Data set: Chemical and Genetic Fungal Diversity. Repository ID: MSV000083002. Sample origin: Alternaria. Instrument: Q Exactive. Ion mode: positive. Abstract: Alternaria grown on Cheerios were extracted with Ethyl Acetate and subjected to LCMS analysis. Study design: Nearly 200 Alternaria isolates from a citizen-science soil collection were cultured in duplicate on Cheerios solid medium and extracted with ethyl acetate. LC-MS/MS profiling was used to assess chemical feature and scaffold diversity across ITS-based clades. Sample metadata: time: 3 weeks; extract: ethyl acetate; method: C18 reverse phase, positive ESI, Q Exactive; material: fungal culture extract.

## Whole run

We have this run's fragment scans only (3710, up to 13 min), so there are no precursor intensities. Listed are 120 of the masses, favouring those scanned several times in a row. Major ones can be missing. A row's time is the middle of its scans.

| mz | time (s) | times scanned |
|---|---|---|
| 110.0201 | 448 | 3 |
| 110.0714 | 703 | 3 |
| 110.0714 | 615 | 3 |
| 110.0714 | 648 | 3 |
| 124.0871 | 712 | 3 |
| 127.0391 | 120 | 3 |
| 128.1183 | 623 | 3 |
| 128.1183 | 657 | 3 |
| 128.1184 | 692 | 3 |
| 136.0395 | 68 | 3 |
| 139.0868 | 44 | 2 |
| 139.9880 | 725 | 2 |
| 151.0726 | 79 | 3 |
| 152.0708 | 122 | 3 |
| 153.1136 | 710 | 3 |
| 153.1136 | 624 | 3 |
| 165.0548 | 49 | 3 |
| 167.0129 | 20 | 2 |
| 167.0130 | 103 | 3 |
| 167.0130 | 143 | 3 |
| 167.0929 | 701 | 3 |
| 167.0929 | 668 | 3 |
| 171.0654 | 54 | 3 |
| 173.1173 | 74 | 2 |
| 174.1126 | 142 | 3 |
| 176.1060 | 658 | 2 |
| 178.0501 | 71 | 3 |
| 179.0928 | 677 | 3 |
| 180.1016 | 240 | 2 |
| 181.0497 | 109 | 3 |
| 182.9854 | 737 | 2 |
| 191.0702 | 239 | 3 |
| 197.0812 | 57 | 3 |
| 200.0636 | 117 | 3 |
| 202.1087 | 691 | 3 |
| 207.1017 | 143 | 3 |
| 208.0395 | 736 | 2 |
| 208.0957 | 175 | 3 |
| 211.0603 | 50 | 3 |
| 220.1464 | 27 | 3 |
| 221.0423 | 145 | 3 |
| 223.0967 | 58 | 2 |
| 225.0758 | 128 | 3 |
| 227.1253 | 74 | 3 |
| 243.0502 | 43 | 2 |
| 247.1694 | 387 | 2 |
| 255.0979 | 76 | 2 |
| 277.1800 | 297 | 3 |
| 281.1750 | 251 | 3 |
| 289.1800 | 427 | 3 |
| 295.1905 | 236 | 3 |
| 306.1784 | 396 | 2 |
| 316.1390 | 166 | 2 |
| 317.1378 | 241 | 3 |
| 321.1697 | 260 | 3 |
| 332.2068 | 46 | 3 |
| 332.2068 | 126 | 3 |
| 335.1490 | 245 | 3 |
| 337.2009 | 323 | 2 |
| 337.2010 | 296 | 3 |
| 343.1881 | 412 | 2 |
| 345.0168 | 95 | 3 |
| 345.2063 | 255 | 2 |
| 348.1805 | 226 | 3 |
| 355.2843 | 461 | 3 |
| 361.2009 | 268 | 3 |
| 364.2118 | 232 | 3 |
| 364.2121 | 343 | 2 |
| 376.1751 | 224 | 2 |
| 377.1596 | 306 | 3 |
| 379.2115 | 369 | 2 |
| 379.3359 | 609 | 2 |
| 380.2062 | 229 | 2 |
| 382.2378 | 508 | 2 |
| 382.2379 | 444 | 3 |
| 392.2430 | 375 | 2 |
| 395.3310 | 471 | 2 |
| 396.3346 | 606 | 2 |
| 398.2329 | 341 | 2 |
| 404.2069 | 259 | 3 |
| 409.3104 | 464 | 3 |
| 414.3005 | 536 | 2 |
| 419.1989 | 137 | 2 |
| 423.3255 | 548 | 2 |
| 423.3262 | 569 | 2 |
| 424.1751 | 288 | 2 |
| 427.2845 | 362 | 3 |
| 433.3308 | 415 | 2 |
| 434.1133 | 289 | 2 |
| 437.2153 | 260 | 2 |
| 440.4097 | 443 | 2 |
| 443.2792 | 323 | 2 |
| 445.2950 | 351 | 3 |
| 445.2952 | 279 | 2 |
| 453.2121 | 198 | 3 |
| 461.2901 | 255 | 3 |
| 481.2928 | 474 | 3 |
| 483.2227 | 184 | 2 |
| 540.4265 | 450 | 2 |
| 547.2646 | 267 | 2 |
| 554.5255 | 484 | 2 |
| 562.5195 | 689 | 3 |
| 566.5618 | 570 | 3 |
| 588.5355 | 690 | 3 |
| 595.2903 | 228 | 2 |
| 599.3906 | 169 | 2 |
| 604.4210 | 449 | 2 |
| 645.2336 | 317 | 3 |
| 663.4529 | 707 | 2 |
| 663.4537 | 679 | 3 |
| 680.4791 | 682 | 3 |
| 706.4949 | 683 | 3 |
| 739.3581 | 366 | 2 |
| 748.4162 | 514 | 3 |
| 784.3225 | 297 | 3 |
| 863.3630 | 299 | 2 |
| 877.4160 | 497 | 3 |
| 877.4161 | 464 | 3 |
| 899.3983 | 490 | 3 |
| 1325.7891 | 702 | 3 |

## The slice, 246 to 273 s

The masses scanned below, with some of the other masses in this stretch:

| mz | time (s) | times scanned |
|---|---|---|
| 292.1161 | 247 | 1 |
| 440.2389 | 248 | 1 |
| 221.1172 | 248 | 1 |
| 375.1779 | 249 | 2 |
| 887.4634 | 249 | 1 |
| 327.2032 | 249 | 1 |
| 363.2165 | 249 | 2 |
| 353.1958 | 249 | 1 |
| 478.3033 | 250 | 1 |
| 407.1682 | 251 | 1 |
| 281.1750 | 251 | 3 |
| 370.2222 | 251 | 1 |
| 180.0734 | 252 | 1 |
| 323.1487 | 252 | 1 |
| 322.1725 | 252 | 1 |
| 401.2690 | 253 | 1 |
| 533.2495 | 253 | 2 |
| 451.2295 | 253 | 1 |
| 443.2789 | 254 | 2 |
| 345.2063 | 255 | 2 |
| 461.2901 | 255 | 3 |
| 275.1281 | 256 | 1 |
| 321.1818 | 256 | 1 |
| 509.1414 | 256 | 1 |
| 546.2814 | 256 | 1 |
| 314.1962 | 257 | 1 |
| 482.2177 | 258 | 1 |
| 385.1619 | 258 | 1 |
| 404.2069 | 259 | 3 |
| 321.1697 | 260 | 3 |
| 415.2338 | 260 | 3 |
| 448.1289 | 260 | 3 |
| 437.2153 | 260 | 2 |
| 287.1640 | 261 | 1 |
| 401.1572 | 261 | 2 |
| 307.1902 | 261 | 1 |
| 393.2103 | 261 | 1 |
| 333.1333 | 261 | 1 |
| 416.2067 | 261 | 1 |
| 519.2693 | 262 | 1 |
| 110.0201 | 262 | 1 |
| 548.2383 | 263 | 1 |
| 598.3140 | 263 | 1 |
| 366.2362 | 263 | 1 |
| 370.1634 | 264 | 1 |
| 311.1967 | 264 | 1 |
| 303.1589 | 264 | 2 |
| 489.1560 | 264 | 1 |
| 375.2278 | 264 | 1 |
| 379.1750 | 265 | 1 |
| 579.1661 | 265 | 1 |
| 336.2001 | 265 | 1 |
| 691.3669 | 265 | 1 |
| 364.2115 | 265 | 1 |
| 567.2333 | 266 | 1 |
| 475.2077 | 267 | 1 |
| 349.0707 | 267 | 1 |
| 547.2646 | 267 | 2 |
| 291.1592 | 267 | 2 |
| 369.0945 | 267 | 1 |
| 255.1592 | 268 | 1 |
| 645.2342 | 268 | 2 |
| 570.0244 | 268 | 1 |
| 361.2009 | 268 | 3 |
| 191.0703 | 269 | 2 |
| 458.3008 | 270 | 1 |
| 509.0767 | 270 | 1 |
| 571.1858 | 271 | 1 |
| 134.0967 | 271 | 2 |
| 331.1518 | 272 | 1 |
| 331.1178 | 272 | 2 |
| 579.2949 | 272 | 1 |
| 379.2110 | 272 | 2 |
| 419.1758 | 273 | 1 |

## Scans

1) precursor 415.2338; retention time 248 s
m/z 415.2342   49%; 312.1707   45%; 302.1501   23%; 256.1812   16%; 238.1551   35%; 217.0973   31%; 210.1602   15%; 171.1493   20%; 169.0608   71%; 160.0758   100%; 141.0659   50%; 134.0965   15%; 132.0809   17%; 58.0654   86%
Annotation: Tentatively Tentoxin, CC(C)CC1NC(=O)C(C)N(C)C(=O)CNC(=O)C(=Cc2ccccc2)N(C)C1=O or a related isomer (C22H30N4O4, [M+H]+). Estimated probability 0.67.
Peak formulas, by exact mass:
  415.2342: C22H31N4O4+ (precursor)
  312.1707: C18H22N3O2+
  302.1501: C16H20N3O3+
  256.1812: C16H22N3+
  238.1551: C12H20N3O2+
  217.0973: C12H13N2O2+
  210.1602: C11H20N3O+
  171.1493: C9H19N2O+
  169.0608: C7H9N2O3+
  160.0758: C10H10NO+
  141.0659: C6H9N2O2+
  134.0965: C9H12N+
  132.0809: C9H10N+
  58.0654: C3H8N+

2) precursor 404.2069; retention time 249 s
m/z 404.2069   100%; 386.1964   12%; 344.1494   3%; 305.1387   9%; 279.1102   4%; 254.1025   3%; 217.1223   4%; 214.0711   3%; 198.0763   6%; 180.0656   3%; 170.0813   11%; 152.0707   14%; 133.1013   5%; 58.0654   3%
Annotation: Ion C22H30NO6+, likely [M+H]+ of C22H29NO6; structure open. Estimated probability 0.87.
Peak formulas, by exact mass:
  404.2069: C22H30NO6+ (precursor)
  386.1964: C22H28NO5+ (H2O lost)
  344.1494: C19H22NO5+ (C3H8O lost)
  305.1387: C17H21O5+ (C5H9NO lost)
  279.1102: C14H17NO5+•
  254.1025: C12H16NO5+
  217.1223: C14H17O2+
  214.0711: C9H12NO5+
  198.0763: C9H12NO4+
  180.0656: C9H10NO3+
  170.0813: C8H12NO3+
  152.0707: C8H10NO2+
  133.1013: C10H13+
  58.0654: C3H8N+

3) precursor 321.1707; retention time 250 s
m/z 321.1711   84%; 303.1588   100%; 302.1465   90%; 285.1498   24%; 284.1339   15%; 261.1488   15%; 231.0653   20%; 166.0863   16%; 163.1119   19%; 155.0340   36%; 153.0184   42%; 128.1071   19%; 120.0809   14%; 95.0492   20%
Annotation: Mass differences fit 2 H2O to 285.1498, C2H4O2 to 261.1488. Low-mass fragments fit 163.1119 C11H15O+, 155.0340 C7H7O4+, 128.1071 C7H14NO+, 120.0809 C8H10N+, 95.0492 C6H7O+. No formula scored well. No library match.

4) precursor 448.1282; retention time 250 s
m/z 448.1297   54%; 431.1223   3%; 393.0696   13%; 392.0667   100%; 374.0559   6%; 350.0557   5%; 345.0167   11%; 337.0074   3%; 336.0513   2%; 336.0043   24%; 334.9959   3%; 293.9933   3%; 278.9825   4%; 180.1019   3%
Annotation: Likely metal adduct ion. Estimated probability 0.50.

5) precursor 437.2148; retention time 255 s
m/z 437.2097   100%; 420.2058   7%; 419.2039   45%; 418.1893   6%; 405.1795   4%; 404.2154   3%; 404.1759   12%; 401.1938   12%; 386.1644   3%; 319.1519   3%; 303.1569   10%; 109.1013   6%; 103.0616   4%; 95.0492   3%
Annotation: Mass differences fit H2O to 419.2039, 2 H2O to 401.1938. Low-mass fragments fit 109.1013 C8H13+, 95.0492 C6H7O+. No formula scored well. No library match.

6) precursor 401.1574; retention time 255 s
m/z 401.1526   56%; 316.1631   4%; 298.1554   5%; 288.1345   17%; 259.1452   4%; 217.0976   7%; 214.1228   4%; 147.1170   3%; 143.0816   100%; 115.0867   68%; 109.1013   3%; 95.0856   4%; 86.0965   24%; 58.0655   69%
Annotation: Low-mass fragments fit 143.0816 C6H11N2O2+, 115.0867 C5H11N2O+, 86.0965 C5H12N+, 58.0655 C3H8N+. No formula scored well. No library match.

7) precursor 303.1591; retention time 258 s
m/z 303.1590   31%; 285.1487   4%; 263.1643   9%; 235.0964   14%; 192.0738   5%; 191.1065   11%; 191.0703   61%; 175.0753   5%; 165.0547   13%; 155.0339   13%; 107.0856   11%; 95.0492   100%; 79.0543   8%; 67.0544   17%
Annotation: The ion is C18H23O4+. Estimated probability 1.00.
Peak formulas, by exact mass:
  303.1590: C18H23O4+ (precursor)
  285.1487: C18H21O3+ (H2O lost)
  235.0964: C13H15O4+ (C5H8 lost)
  191.1065: C12H15O2+
  191.0703: C11H11O3+
  175.0753: C11H11O2+
  165.0547: C9H9O3+
  155.0339: C7H7O4+
  107.0856: C8H11+
  95.0492: C6H7O+
  79.0543: C6H7+
  67.0544: C5H7+

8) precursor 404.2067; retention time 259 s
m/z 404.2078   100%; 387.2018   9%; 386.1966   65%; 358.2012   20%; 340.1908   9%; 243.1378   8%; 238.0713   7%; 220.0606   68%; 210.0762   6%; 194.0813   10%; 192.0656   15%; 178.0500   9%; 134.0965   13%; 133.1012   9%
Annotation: Ion C22H30NO6+, likely [M+H]+ of C22H29NO6; structure open. Estimated probability 0.96.
Peak formulas, by exact mass:
  404.2078: C22H30NO6+ (precursor)
  386.1966: C22H28NO5+ (H2O lost)
  358.2012: C21H28NO4+ (CH2O2 lost)
  340.1908: C21H26NO3+ (CH2O2 + H2O lost)
  243.1378: C16H19O2+
  238.0713: C11H12NO5+
  220.0606: C11H10NO4+
  210.0762: C10H12NO4+
  194.0813: C10H12NO3+
  192.0656: C10H10NO3+
  178.0500: C9H8NO3+
  134.0965: C9H12N+
  133.1012: C10H13+

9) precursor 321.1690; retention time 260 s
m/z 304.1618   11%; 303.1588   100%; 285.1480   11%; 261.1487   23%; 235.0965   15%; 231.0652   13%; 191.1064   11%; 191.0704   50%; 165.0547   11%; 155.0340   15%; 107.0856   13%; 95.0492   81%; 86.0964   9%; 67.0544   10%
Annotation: Ion C18H25O5+, likely [M+H]+ of C18H24O5; structure open. Estimated probability 0.90.
Peak formulas, by exact mass:
  303.1588: C18H23O4+ (H2O lost)
  285.1480: C18H21O3+ (2 H2O lost)
  261.1487: C16H21O3+ (C2H4O2 lost)
  235.0965: C13H15O4+ (C5H10O lost)
  191.1064: C12H15O2+
  191.0704: C11H11O3+
  165.0547: C9H9O3+
  155.0340: C7H7O4+
  107.0856: C8H11+
  95.0492: C6H7O+
  67.0544: C5H7+

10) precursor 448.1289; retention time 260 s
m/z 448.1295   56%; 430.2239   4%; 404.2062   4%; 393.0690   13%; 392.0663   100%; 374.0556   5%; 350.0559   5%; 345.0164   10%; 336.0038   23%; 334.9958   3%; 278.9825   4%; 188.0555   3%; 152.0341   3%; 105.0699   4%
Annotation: Likely metal adduct ion. Estimated probability 0.50.

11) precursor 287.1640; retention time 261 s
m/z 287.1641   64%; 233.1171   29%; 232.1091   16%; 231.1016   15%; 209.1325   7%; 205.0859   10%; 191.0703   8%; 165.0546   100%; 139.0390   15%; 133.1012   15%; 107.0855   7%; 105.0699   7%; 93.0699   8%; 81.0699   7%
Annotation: The ion is C18H23O3+. Estimated probability 0.99.
Peak formulas, by exact mass:
  287.1641: C18H23O3+ (precursor)
  233.1171: C14H17O3+ (C4H6 lost)
  232.1091: C14H16O3+•
  231.1016: C14H15O3+ (C4H8 lost)
  209.1325: C16H17+ (C2H6O3 lost)
  205.0859: C12H13O3+ (C6H10 lost)
  191.0703: C11H11O3+ (C7H12 lost)
  165.0546: C9H9O3+
  139.0390: C7H7O3+
  133.1012: C10H13+
  107.0855: C8H11+
  105.0699: C8H9+
  93.0699: C7H9+
  81.0699: C6H9+

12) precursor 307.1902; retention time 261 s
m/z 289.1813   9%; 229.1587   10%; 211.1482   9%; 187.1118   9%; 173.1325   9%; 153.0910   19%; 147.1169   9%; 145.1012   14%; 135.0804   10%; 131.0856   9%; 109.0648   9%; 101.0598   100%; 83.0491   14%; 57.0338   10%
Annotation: The ion is C18H27O4+. Estimated probability 0.99.
Peak formulas, by exact mass:
  229.1587: C16H21O+ (C2H6O3 lost)
  211.1482: C16H19+
  187.1118: C13H15O+
  173.1325: C13H17+
  153.0910: C9H13O2+
  147.1169: C11H15+
  145.1012: C11H13+
  135.0804: C9H11O+
  131.0856: C10H11+
  109.0648: C7H9O+
  101.0598: C5H9O2+
  83.0491: C5H7O+
  57.0338: C3H5O+

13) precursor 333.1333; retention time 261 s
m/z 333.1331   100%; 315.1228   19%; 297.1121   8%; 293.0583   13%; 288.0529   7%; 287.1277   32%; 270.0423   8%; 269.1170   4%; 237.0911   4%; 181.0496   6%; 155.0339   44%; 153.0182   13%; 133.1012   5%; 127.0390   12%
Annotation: Ion C18H21O6+, likely [M+H]+ of C18H20O6; structure open. Estimated probability 0.95.
Peak formulas, by exact mass:
  333.1331: C18H21O6+ (precursor)
  315.1228: C18H19O5+ (H2O lost)
  297.1121: C18H17O4+ (2 H2O lost)
  287.1277: C17H19O4+ (CH2O2 lost)
  269.1170: C17H17O3+ (CH2O2 + H2O lost)
  237.0911: C16H13O2+
  181.0496: C9H9O4+
  155.0339: C7H7O4+
  153.0182: C7H5O4+
  133.1012: C10H13+
  127.0390: C6H7O3+

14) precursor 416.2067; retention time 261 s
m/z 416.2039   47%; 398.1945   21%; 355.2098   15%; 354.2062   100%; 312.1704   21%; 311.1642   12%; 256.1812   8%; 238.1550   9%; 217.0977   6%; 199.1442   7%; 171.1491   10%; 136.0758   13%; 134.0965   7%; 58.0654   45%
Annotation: Tentative composition C23H30NO6+. Estimated probability 0.60.
Peak formulas, by exact mass:
  416.2039: C23H30NO6+ (precursor)
  354.2062: C22H28NO3+ (CH2O3 lost)
  311.1642: C20H23O3+
  136.0758: C8H10NO+
  134.0965: C9H12N+
  58.0654: C3H8N+

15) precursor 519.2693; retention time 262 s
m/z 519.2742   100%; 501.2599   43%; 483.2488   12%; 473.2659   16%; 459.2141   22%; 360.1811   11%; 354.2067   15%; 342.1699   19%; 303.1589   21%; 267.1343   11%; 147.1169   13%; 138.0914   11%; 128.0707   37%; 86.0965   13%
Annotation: Mass differences fit H2O to 501.2599, 2 H2O to 483.2488. Tentative formulas, best first: C27H39N2O8+ 0.86. If right, neutral C27H38N2O8, [M+H]+. Under C27H39N2O8+: assigned product ions: 501.2599 C27H37N2O7+, 483.2488 C27H35N2O6+, 473.2659 C26H37N2O6+, 459.2141 C24H31N2O7+, 360.1811 C20H26NO5+, 354.2067 C22H28NO3+, 342.1699 C20H24NO4+, 303.1589 C18H23O4+, 267.1343 C13H19N2O4+, 147.1169 C11H15+, 138.0914 C8H12NO+, 128.0707 C6H10NO2+, 86.0965 C5H12N+. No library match.

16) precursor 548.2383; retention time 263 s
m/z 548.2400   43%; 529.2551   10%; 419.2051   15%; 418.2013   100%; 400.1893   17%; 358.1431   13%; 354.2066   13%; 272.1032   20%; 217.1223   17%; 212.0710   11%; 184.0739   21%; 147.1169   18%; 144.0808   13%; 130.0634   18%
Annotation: Low-mass fragments fit 147.1169 C11H15+, 144.0808 C10H10N+. No formula scored well. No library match.

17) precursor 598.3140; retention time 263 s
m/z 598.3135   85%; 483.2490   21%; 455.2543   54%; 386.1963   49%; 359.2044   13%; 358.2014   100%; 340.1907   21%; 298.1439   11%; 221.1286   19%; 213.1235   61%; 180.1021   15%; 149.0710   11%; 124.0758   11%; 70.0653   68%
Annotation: Low-mass fragments fit 124.0758 C7H10NO+, 70.0653 C4H8N+. Tentative formulas, best first: C32H44N3O8+ 0.26; C29H48N3O8S+ 0.14. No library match.

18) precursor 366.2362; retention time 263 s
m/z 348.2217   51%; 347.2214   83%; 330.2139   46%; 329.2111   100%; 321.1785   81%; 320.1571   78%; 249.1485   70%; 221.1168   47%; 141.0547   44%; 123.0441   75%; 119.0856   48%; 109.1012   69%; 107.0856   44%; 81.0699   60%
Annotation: Ion C21H33O5+, likely [M+H]+ of C21H32O5; structure open. What was isolated is the M+1 isotope of that ion. Estimated probability 0.85.

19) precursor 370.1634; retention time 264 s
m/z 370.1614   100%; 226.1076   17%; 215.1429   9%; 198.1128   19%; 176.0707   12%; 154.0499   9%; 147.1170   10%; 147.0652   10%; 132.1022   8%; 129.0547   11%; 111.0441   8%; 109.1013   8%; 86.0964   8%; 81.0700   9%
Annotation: Ion C19H25NNaO5+, likely [M+Na]+ of C19H25NO5; structure open. This ion alone may not settle the call. Estimated probability 0.70.
Peak formulas, by exact mass:
  370.1614: C19H25NNaO5+ (precursor)
  226.1076: C11H16NO4+
  215.1429: C15H19O+
  198.1128: C10H16NO3+
  176.0707: C10H10NO2+
  154.0499: C7H8NO3+
  147.1170: C11H15+
  147.0652: C6H11O4+
  132.1022: C6H14NO2+
  129.0547: C6H9O3+
  111.0441: C6H7O2+
  109.1013: C8H13+
  86.0964: C5H12N+
  81.0700: C6H9+

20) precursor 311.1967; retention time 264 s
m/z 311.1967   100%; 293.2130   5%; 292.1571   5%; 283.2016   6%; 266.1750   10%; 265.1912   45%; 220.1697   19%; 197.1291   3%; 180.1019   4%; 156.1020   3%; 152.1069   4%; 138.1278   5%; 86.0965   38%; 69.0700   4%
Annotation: Tentative composition C16H27N2O4+. A better scan would help confirm this. Estimated probability 0.75.
Peak formulas, by exact mass:
  311.1967: C16H27N2O4+ (precursor)
  283.2016: C15H27N2O3+ (CO lost)
  266.1750: C15H24NO3+ (CH3NO lost)
  265.1912: C15H25N2O2+ (CH2O2 lost)
  220.1697: C14H22NO+ (C2H5NO3 lost)
  197.1291: C10H17N2O2+
  180.1019: C10H14NO2+
  156.1020: C8H14NO2+
  152.1069: C9H14NO+
  138.1278: C9H16N+
  86.0965: C5H12N+
  69.0700: C5H9+

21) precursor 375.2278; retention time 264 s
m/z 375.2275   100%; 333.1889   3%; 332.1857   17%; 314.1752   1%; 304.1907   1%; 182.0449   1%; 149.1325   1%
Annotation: Tentative formulas, best first: C21H31N2O4+ 0.84. If right, neutral C21H30N2O4, [M+H]+. Under C21H31N2O4+: assigned ions: 332.1857 C19H26NO4+, 314.1752 C19H24NO3+, 304.1907 C18H26NO3+, 182.0449 C8H8NO4+. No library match.

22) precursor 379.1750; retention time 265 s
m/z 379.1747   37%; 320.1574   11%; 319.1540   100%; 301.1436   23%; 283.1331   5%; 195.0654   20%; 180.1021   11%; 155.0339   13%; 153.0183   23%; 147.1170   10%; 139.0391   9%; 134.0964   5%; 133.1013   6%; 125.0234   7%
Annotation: Ion C20H27O7+, likely [M+H]+ of C20H26O7; structure open. Estimated probability 0.91.
Peak formulas, by exact mass:
  379.1747: C20H27O7+ (precursor)
  319.1540: C18H23O5+ (C2H4O2 lost)
  301.1436: C18H21O4+ (C2H6O3 lost)
  283.1331: C18H19O3+
  195.0654: C10H11O4+
  155.0339: C7H7O4+
  153.0183: C7H5O4+
  147.1170: C11H15+
  139.0391: C7H7O3+
  133.1013: C10H13+
  125.0234: C6H5O3+

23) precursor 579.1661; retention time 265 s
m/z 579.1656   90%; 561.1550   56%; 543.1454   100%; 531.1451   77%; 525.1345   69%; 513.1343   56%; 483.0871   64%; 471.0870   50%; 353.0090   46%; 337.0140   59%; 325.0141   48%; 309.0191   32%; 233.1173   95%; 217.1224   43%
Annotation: Mass differences fit H2O to 561.1550, 2 H2O to 543.1454, 3 H2O to 525.1345. Tentative formulas, best first: C34H27O9+ 0.77; C29H32NaO9S+ 0.17. Under C34H27O9+: peaks explained: 561.1550 C34H25O8+, 543.1454 C34H23O7+, 531.1451 C33H23O7+, 525.1345 C34H21O6+, 513.1343 C33H21O6+, 233.1173 C14H17O3+, 217.1224 C14H17O2+. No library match.

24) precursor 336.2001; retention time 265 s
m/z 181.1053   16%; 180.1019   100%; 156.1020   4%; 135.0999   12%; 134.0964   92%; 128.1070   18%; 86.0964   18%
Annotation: Ion C18H27N2O4+, likely [M+H]+ of C18H26N2O4; structure open. Estimated probability 0.93. Class: Carboxylic acids and derivatives. What was isolated is the M+1 isotope of that ion.

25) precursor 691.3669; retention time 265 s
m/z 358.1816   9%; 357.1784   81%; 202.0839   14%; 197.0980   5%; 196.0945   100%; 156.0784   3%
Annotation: Tentative composition C36H52N4NaO8+. Estimated probability 0.67.
Peak formulas, by exact mass:
  357.1784: C18H26N2NaO4+
  202.0839: C10H13NNaO2+
  196.0945: C8H15NNaO3+

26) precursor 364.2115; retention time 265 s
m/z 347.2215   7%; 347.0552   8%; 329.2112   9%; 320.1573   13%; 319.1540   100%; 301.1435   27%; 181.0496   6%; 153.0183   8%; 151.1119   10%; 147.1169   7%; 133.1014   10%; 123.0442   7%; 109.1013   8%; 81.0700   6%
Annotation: Mass differences fit C2H7N to 319.1540. Low-mass fragments fit 151.1119 C10H15O+, 147.1169 C11H15+, 133.1014 C10H13+, 123.0442 C7H7O2+, 109.1013 C8H13+, 81.0700 C6H9+. Tentative formulas, best first: C20H30NO5+ 0.43. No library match.

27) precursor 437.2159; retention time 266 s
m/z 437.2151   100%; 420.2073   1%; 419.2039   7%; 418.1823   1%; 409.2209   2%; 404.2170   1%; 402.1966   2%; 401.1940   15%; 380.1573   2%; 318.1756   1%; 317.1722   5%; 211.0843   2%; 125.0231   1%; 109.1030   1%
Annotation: [M+Na]+ of C22H30N4O4; probably Tentoxin, CC(C)CC1NC(=O)C(C)N(C)C(=O)CNC(=O)C(=Cc2ccccc2)N(C)C1=O or a near isomer. A better scan would help confirm this. Estimated probability 0.75.
Peak formulas, by exact mass:
  437.2151: C22H30N4NaO4+ (precursor)
  409.2209: C21H30N4NaO3+ (CO lost)
  380.1573: C19H23N3NaO4+ (C3H7N lost)
  317.1722: C17H26NaO4+
  211.0843: C11H12N2NaO+
  125.0231: C6H5O3+

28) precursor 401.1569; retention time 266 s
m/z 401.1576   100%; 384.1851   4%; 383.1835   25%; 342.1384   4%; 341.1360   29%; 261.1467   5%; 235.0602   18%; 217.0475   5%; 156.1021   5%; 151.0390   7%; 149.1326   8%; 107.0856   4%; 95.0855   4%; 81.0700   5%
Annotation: Appears at about the same time as scan 22, and together they fit one molecule, C20H26O7, as [M+H]+ there and [M+Na]+ here. So this ion is probably C20H26NaO7+.
Peak formulas, by exact mass:
  401.1576: C20H26NaO7+ (precursor)
  341.1360: C18H22NaO5+ (C2H4O2 lost)
  261.1467: C14H22NaO3+
  235.0602: C12H11O5+
  217.0475: C10H10NaO4+
  151.0390: C8H7O3+
  149.1326: C11H17+
  107.0856: C8H11+
  95.0855: C7H11+
  81.0700: C6H9+

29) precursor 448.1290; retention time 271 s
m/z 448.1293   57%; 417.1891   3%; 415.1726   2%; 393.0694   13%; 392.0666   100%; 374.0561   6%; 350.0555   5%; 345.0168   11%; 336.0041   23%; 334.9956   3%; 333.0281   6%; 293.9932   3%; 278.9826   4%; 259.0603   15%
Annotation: Likely metal adduct ion. Estimated probability 0.50.

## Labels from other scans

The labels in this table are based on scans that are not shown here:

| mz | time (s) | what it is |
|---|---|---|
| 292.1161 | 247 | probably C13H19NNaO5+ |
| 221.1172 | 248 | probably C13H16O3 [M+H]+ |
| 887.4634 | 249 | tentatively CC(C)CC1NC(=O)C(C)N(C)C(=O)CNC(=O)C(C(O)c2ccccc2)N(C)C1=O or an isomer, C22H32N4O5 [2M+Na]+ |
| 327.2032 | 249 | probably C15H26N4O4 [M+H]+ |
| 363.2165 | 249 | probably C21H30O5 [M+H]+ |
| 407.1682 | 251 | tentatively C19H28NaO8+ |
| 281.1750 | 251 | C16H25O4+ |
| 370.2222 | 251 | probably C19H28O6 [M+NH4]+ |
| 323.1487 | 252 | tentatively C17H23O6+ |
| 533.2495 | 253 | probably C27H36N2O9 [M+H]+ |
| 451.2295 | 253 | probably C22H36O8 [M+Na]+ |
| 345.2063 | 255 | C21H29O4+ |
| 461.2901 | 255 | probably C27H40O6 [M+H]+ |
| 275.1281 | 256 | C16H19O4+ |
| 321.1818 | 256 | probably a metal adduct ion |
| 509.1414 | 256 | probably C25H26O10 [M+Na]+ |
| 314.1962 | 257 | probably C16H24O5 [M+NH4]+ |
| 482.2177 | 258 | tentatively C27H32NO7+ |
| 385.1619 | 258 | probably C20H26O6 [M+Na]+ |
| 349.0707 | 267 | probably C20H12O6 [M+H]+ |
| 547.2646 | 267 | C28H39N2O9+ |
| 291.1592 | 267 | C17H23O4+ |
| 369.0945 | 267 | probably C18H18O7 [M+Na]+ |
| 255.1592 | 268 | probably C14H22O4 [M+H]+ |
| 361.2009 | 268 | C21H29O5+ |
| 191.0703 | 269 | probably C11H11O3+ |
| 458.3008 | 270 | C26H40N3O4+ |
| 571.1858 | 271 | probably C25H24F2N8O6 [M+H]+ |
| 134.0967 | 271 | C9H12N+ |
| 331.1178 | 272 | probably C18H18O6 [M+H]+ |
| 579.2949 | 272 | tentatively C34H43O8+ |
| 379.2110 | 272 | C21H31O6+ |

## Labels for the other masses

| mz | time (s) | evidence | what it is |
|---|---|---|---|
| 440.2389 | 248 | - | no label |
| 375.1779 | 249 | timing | probably [M+Na]+ of the molecule that gives 370.2222 (C19H28O6) |
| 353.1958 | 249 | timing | probably [M+H]+ of the molecule that gives 370.2222 (C19H28O6) |
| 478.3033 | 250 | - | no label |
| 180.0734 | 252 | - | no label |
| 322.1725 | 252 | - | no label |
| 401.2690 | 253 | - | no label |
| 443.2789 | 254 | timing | probably [M+H-H2O]+ of the molecule that gives 461.2901 (C27H40O6) |
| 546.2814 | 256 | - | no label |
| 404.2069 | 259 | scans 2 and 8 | probably C22H29NO6 [M+H]+ |
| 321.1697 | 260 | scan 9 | probably C18H24O5 [M+H]+ |
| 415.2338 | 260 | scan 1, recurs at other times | tentatively Tentoxin or an isomer, C22H30N4O4 [M+H]+ (perhaps background, or a peak's tail) |
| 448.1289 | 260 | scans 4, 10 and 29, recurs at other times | probably a metal adduct ion (perhaps background, or a peak's tail) |
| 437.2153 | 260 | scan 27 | likely Tentoxin or an isomer, C22H30N4O4 [M+Na]+ |
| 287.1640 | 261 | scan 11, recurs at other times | C18H23O3+ (perhaps background, or a peak's tail) |
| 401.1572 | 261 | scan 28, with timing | probably [M+Na]+ of the molecule that gives 379.1750 (C20H26O7) |
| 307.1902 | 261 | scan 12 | C18H27O4+ |
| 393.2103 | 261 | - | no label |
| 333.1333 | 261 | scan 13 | probably C18H20O6 [M+H]+ |
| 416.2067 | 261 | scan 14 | tentatively C23H30NO6+ |
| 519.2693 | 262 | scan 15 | no label |
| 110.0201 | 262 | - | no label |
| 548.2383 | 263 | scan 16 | no label |
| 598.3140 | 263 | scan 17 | no label |
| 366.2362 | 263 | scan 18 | perhaps an isotope peak of C21H33O5+ |
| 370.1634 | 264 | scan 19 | probably C19H25NO5 [M+Na]+ |
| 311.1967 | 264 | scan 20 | tentatively C16H27N2O4+ |
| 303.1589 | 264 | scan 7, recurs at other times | C18H23O4+ (perhaps background, or a peak's tail) |
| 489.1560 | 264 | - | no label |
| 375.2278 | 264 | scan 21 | no label |
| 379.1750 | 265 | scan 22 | probably C20H26O7 [M+H]+ |
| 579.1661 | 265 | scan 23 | no label |
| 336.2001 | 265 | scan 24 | perhaps an isotope peak of C18H27N2O4+ |
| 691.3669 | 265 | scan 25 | tentatively C36H52N4NaO8+ |
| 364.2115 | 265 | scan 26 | no label |
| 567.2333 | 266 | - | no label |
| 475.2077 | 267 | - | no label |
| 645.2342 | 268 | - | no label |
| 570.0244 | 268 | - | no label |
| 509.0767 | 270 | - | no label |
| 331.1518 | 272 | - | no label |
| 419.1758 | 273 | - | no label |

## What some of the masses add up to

- At 251 s, 3 masses probably come from one molecule, C19H28O6: 370.2222 [M+NH4]+, 353.1958 [M+H]+ and 375.1779 [M+Na]+.
- At 255 s, 2 masses probably come from one molecule, C27H40O6: 461.2901 [M+H]+ and 443.2789 [M+H-H2O]+.
- At 265 s, 2 masses probably come from one molecule, C20H26O7: 379.1750 [M+H]+ and 401.1572 [M+Na]+.